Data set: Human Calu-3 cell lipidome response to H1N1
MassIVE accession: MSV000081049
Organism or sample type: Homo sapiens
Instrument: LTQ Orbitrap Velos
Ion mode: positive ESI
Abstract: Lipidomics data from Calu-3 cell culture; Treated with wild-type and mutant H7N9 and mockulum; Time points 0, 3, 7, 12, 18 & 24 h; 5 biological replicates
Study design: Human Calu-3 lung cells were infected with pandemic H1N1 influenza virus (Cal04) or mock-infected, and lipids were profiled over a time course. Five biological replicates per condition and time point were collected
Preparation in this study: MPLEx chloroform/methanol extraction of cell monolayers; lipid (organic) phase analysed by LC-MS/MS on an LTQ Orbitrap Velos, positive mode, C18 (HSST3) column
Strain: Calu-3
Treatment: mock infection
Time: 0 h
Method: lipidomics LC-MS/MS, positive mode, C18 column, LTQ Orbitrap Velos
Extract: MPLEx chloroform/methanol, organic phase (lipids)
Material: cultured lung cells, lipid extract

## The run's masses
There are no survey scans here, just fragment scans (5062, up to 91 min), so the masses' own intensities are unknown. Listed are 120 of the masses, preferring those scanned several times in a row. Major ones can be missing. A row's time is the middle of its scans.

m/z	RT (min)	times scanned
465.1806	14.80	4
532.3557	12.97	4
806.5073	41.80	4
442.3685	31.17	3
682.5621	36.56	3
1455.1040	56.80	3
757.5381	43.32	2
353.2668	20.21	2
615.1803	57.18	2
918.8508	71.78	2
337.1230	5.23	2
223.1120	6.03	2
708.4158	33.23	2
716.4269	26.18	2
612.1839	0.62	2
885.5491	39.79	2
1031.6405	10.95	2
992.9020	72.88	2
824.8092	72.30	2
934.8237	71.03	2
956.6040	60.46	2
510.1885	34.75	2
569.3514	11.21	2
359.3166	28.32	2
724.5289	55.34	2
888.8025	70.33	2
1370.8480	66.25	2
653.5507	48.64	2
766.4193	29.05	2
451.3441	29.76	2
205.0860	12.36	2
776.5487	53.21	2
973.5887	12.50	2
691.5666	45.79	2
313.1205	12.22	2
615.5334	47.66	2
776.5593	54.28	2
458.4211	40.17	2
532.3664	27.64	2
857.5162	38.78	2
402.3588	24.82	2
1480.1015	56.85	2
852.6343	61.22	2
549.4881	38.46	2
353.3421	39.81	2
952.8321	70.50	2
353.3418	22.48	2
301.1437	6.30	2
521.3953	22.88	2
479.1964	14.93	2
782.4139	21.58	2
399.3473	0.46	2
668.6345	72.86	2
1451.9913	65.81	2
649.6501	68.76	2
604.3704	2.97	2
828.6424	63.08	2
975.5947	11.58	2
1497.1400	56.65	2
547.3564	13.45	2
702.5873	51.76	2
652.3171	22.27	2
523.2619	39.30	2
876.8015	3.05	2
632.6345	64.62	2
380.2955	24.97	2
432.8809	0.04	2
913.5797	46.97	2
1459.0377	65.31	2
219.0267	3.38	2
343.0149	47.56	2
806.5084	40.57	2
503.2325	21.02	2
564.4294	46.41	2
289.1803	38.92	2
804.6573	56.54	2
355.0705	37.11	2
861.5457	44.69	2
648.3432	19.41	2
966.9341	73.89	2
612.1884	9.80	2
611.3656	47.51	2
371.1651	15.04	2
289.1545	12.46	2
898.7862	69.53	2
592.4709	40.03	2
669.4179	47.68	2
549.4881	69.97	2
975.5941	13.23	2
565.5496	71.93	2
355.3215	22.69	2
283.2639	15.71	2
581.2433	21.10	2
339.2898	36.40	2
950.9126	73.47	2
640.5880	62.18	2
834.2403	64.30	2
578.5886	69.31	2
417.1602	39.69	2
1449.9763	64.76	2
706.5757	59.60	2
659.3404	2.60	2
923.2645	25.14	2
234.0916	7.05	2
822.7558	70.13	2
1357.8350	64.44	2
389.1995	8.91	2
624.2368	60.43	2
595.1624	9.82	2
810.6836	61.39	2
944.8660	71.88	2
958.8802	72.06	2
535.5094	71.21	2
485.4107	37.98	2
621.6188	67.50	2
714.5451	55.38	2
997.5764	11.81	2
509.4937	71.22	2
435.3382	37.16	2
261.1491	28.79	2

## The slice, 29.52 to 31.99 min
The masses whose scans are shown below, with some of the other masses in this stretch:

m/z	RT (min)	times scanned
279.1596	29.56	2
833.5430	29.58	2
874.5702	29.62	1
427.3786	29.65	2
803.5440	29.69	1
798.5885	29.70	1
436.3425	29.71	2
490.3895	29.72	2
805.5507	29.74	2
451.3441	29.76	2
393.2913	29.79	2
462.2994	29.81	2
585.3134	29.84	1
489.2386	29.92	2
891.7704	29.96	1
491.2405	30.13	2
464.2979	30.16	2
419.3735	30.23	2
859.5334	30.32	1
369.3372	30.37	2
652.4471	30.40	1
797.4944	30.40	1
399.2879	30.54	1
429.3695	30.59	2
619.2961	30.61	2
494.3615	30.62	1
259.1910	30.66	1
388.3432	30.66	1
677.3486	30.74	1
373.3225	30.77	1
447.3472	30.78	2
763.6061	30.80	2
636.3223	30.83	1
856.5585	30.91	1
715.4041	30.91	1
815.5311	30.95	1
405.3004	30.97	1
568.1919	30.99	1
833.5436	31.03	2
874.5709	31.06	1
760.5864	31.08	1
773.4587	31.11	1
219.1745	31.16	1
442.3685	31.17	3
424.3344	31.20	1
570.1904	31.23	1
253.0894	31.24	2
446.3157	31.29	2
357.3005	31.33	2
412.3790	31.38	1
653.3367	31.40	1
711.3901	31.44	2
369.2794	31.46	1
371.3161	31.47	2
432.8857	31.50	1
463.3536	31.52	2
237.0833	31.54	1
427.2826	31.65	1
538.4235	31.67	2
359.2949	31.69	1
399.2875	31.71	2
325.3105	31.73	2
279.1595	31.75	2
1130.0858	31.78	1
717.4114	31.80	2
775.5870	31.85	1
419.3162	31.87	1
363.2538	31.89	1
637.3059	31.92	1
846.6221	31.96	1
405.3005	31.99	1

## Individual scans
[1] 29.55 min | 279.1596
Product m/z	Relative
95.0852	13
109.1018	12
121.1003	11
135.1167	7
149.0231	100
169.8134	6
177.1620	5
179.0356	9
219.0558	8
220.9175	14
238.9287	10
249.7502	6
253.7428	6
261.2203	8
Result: Ion C16H23O4+, likely [M+H]+ of C16H22O4; structure open. Class: Benzene and substituted derivatives. This scan alone may not settle the call.
Assigned peaks:
- 95.0852 C7H11+ (loss of C9H12O4)
- 109.1018 C8H13+ (loss of C8H10O4)
- 121.1003 C9H13+ (loss of C7H10O4)
- 135.1167 C10H15+ (loss of C6H8O4)
- 149.0231 C8H5O3+ (loss of C8H18O)

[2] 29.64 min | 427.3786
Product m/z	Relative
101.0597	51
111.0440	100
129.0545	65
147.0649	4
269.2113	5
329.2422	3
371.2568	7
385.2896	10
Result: Ion C26H51O4+, likely [M+H]+ of C26H50O4; structure open. Class: Fatty Acyls.
Assigned peaks:
- 101.0597 C5H9O2+
- 111.0440 C6H7O2+
- 129.0545 C6H9O3+
- 147.0649 C6H11O4+
- 269.2113 C16H29O3+ (loss of C10H22O)
Ranked candidates for C26H50O4 [M+H]+:
- bis(8-methylnonyl) hexanedioate, CC(C)CCCCCCCOC(=O)CCCCC(=O)OCCCCCCCC(C)C 0.21
- didecyl hexanedioate, CCCCCCCCCCOC(=O)CCCCC(=O)OCCCCCCCCCC 0.08
- bis(5-methyl-2-propan-2-ylhexyl) hexanedioate, CC(C)CCC(COC(=O)CCCCC(=O)OCC(CCC(C)C)C(C)C)C(C)C 0.03
- not listed 0.68

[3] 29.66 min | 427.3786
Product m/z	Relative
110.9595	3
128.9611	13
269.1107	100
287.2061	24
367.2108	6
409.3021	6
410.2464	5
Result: Ion formula C26H51O4+; adduct and structure open. This scan alone may not settle the call. Much of the strong signal is not assigned to this ion.

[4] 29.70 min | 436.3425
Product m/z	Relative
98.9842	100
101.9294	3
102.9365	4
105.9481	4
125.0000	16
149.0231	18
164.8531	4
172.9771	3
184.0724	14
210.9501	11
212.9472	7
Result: Ion formula probably C26H46NO4+. This scan alone may not settle the call. Much of the strong signal is not assigned to this ion.

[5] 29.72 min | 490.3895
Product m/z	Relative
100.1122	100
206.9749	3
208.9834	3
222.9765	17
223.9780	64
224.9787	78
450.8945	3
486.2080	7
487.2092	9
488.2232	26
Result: Ion formula probably C30H52NO4+. This scan alone may not settle the call. Much of the strong signal is not assigned to this ion.

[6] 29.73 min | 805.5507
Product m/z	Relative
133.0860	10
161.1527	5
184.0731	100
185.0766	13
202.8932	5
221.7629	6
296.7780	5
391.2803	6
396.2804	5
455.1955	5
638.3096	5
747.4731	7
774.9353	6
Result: Ion formula probably C45H78N2O8P+.
Assigned peaks:
- 184.0731 C5H15NO4P+
- 455.1955 C21H32N2O7P+
- 747.4731 C41H68N2O8P+ (loss of C4H10)

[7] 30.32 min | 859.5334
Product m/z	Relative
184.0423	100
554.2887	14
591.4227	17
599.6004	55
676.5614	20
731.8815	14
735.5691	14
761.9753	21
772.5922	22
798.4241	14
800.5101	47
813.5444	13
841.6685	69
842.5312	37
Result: Ion formula probably C45H80O13P+. This scan alone may not settle the call.

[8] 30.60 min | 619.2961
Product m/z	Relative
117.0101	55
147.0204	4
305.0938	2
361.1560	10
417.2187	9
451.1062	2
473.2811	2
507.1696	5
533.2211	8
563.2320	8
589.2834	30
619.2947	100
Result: Neutral losses: CH2O to 589.2834, C4H8 to 563.2320. No formula scored well. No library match.

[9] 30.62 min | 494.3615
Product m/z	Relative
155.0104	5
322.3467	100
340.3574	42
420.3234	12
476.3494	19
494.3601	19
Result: Lipid LPE O-20:1 (C25H52NO6P, [M+H]+); chains and positions are not fixed.
Assigned peaks:
- 155.0104 C3H8O5P+
- 322.3467 C22H44N+ (loss of C3H9O6P)
- 340.3574 C22H46NO+ (loss of C3H7O5P)
- 420.3234 C22H47NO4P+ (loss of C3H6O2)
- 476.3494 C25H51NO5P+ (loss of H2O)
- 494.3601 precursor

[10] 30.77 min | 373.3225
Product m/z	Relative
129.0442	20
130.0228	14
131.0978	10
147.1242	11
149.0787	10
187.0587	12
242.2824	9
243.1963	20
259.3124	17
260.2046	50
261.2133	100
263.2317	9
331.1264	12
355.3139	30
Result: Low-mass fragments fit 147.1242 C5H15N4O+, 129.0442 C8H5N2+. No formula scored well. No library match.

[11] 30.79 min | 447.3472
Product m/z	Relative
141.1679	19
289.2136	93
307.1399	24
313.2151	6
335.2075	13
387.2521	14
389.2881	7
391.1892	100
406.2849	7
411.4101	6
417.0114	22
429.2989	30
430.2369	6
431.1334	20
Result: Ion formula probably C28H47O4+.

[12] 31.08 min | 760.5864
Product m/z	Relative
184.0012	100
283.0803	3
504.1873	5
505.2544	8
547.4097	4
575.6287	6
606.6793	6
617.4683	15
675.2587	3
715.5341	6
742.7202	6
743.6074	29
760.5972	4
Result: A weak lead: PC 34:1, C42H82NO8P, [M+H]+.
Assigned peaks:
- 184.0012 C3H7NO6P+

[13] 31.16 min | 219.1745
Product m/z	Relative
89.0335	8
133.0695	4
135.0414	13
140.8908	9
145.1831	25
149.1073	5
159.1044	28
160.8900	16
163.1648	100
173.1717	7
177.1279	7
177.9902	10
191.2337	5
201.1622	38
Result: Ion formula probably C15H23O+. This scan alone may not settle the call. Much of the strong signal is not assigned to this ion.

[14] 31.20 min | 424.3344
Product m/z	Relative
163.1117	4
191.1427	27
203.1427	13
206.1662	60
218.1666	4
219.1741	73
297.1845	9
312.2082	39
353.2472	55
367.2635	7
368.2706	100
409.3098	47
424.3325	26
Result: Neutral losses: C4H8 to 368.2706. Tentative formulas, best first: C27H42N3O+ 0.17; C25H47NO2P+ 0.15. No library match.

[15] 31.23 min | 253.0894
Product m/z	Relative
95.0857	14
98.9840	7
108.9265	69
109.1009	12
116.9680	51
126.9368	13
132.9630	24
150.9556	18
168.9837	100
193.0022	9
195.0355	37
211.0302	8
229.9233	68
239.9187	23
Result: Low-mass fragments fit 109.1009 C8H13+, 95.0857 C7H11+. No formula scored well. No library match.

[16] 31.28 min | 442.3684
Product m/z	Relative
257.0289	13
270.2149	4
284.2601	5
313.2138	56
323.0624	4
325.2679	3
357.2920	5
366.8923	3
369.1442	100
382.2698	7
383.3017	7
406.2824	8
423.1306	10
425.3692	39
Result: Ion formula probably C29H48NO2+. This scan alone may not settle the call. Much of the strong signal is not assigned to this ion.

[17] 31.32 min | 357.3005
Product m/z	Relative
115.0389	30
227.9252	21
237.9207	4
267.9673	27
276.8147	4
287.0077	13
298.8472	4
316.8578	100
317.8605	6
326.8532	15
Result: Ion formula probably C21H41O4+. Much of the strong signal is not assigned to this ion.

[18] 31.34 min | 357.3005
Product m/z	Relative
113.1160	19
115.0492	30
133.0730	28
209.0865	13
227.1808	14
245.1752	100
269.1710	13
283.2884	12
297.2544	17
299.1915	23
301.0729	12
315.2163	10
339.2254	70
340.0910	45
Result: Ion C21H41O4+, likely [M+H]+ of C21H40O4; structure open.

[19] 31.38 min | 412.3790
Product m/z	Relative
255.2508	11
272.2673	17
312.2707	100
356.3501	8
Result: Ion formula C25H50NO3+; adduct and structure open. This scan alone may not settle the call. Much of the strong signal is not assigned to this ion.

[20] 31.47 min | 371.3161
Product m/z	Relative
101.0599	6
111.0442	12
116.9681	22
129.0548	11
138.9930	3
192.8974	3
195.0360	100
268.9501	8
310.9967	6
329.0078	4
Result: Ion formula probably C22H43O4+. This scan alone may not settle the call.

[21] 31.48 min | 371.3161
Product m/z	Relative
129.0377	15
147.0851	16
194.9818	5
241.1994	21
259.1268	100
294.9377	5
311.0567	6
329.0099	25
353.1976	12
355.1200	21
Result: Ion formula C22H43O4+; adduct and structure open. This scan alone may not settle the call. Much of the strong signal is not assigned to this ion.

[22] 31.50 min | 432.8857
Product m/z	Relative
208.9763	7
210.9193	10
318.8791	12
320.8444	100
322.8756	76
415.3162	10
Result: Likely inorganic or metal-containing ion. This scan alone may not settle the call.

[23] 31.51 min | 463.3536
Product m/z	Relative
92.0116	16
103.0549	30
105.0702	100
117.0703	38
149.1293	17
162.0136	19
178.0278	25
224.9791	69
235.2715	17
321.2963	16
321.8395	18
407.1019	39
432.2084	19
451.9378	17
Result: Ion formula probably C27H47N2O4+.

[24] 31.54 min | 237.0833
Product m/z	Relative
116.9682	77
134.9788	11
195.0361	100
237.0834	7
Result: Likely inorganic or metal-containing ion.

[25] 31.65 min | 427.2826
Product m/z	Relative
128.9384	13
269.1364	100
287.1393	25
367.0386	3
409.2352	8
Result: Ion formula C25H40NaO4+; adduct and structure open. Another ion of the same compound would help confirm this. Much of the strong signal is not assigned to this ion.

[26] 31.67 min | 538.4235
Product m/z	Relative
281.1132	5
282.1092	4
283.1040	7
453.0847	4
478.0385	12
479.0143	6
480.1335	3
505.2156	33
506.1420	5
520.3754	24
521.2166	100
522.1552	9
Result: Ion formula C28H61NO6P+; adduct and structure open. This scan alone may not settle the call. Much of the strong signal is not assigned to this ion.

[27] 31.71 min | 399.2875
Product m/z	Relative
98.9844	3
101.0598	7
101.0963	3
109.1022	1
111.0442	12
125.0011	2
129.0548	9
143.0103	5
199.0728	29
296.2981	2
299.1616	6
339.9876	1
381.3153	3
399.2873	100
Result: Low-mass fragments fit 129.0548 C6H9O3+, 111.0442 C6H7O2+, 101.0963 C6H13O+, 101.0598 C5H9O2+. Tentative formulas, best first: C24H40NaO3+ 0.43. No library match.

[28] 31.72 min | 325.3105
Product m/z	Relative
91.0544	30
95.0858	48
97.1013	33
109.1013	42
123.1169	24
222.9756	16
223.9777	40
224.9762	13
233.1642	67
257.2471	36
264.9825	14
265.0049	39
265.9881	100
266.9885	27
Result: Ion formula probably C21H41O2+. The call may need more than this one scan.

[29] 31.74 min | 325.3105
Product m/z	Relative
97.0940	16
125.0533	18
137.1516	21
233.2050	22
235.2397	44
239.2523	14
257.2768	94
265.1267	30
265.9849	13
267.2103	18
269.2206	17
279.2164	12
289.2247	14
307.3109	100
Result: Ion formula probably C21H41O2+. Much of the strong signal is not assigned to this ion.

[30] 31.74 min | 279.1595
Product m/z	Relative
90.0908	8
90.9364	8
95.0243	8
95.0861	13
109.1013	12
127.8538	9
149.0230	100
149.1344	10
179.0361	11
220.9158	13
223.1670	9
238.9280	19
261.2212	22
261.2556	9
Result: Ion formula probably C16H23O4+. This scan alone may not settle the call.
Assigned peaks:
- 95.0861 C7H11+ (loss of C9H12O4)
- 109.1013 C8H13+ (loss of C8H10O4)
- 149.0230 C8H5O3+ (loss of C8H18O)

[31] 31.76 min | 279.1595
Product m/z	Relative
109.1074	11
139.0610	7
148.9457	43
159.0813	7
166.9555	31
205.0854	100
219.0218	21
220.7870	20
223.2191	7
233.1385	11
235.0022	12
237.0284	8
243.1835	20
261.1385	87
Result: Ion formula C16H23O4+; adduct and structure open. Much of the strong signal is not assigned to this ion.

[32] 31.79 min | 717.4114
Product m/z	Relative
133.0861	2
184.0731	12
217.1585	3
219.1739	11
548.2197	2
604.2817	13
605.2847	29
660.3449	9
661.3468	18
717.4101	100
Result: Neutral losses: C4H8 to 661.3468. Low-mass fragments fit 133.0861 C6H13O3+. No formula scored well. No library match.

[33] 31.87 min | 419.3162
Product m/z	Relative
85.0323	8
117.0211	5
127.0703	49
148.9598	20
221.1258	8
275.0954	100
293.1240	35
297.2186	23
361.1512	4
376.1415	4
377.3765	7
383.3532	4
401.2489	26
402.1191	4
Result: Ion formula C26H43O4+; adduct and structure open. This scan alone may not settle the call. Much of the strong signal is not assigned to this ion.

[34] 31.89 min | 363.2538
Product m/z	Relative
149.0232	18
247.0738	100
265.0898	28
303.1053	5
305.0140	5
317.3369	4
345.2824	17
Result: Ion formula C22H35O4+; adduct and structure open. This scan alone may not settle the call. Much of the strong signal is not assigned to this ion.

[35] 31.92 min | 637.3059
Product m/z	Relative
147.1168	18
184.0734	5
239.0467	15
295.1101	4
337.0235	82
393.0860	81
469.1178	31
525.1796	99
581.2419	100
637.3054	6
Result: [M+H]+ of C33H50O8P2; a weak lead is CC(C)(C)c1ccc(OP2(=O)OCC3(CO2)COP(=O)(Oc2ccc(C(C)(C)C)cc2C(C)(C)C)OC3)c(C(C)(C)C)c1 or something close to it.
Assigned peaks:
- 147.1168 C11H15+
- 239.0467 C11H12O4P+
- 295.1101 C15H20O4P+
- 337.0235 C11H15O8P2+
- 393.0860 C15H23O8P2+
- 469.1178 C21H27O8P2+ (loss of C12H24)
- 525.1796 C25H35O8P2+ (loss of C8H16)
- 581.2419 C29H43O8P2+ (loss of C4H8)
- 637.3054 precursor
Ranked candidates for C33H50O8P2 [M+H]+:
- CC(C)(C)c1ccc(OP2(=O)OCC3(CO2)COP(=O)(Oc2ccc(C(C)(C)C)cc2C(C)(C)C)OC3)c(C(C)(C)C)c1 0.38
- not listed 0.62

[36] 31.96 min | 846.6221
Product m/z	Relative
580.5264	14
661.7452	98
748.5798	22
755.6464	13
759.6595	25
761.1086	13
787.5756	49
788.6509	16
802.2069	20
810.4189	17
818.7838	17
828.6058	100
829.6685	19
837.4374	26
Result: Ion formula probably C46H89NO10P+. This scan alone may not settle the call.

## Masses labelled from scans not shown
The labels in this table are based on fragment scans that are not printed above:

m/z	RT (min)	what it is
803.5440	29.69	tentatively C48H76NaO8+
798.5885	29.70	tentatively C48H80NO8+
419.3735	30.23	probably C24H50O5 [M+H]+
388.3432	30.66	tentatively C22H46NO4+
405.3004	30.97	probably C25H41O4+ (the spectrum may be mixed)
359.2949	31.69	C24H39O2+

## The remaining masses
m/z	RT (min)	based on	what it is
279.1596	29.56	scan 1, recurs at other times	probably C16H22O4 [M+H]+ (perhaps background, or a peak's tail)
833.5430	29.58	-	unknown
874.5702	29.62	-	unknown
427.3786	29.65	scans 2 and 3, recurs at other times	probably C26H50O4 [M+H]+ (perhaps background, or a peak's tail)
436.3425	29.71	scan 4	tentatively C26H46NO4+ (the spectrum may be mixed)
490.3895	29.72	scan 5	tentatively C30H52NO4+ (the spectrum may be mixed)
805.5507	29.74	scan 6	tentatively C45H78N2O8P+
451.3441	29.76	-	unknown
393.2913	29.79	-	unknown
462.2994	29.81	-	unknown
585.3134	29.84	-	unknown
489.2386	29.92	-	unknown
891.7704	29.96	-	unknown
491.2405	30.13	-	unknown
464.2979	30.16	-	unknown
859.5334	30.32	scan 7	tentatively C45H80O13P+
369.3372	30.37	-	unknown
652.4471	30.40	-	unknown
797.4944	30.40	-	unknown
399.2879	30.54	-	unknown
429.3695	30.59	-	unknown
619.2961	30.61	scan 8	unknown
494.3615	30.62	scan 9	LPE O-20:1, C25H52NO6P [M+H]+
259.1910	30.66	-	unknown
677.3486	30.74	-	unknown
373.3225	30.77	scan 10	unknown
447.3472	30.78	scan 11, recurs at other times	tentatively C28H47O4+ (perhaps background, or a peak's tail)
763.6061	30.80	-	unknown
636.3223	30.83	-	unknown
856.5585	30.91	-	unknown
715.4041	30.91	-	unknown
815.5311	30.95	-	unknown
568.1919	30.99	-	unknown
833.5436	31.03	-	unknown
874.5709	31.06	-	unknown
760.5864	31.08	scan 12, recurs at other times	tentatively PC 34:1, C42H82NO8P [M+H]+ (perhaps background, or a peak's tail)
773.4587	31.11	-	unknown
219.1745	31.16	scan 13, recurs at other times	tentatively C15H23O+ (the spectrum may be mixed) (perhaps background, or a peak's tail)
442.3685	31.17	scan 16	tentatively C29H48NO2+ (the spectrum may be mixed)
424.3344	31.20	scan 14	unknown
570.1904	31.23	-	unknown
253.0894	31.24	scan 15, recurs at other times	unknown (perhaps background, or a peak's tail)
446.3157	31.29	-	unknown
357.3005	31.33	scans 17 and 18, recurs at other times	probably C21H40O4 [M+H]+ (perhaps background, or a peak's tail)
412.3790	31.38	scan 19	probably C25H50NO3+ (the spectrum may be mixed)
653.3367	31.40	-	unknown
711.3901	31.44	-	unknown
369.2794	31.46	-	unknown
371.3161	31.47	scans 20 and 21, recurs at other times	tentatively C22H43O4+ (perhaps background, or a peak's tail)
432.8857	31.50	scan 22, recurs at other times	probably an inorganic or metal-containing ion (perhaps background, or a peak's tail)
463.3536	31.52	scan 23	tentatively C27H47N2O4+
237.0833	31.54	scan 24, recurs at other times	probably an inorganic or metal-containing ion (perhaps background, or a peak's tail)
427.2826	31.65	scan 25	probably C25H40NaO4+ (the spectrum may be mixed)
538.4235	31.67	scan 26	probably C28H61NO6P+ (the spectrum may be mixed)
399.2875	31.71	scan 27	unknown
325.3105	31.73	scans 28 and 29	tentatively C21H41O2+
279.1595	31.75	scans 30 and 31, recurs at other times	tentatively C16H23O4+ (perhaps background, or a peak's tail)
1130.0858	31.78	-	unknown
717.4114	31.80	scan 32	unknown
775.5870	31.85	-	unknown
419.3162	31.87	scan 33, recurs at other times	probably C26H43O4+ (the spectrum may be mixed) (perhaps background, or a peak's tail)
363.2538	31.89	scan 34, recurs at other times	probably C22H35O4+ (the spectrum may be mixed) (perhaps background, or a peak's tail)
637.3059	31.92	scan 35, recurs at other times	tentatively CC(C)(C)c1ccc(OP2(=O)OCC3(CO2)COP(=O)(Oc2ccc(C(C)(C)C)cc2C(C)(C)C)OC3)c(C(C)(C)C)c1 or an isomer, C33H50O8P2 [M+H]+, usually a lab contaminant (perhaps background, or a peak's tail)
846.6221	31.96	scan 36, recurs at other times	tentatively C46H89NO10P+ (perhaps background, or a peak's tail)
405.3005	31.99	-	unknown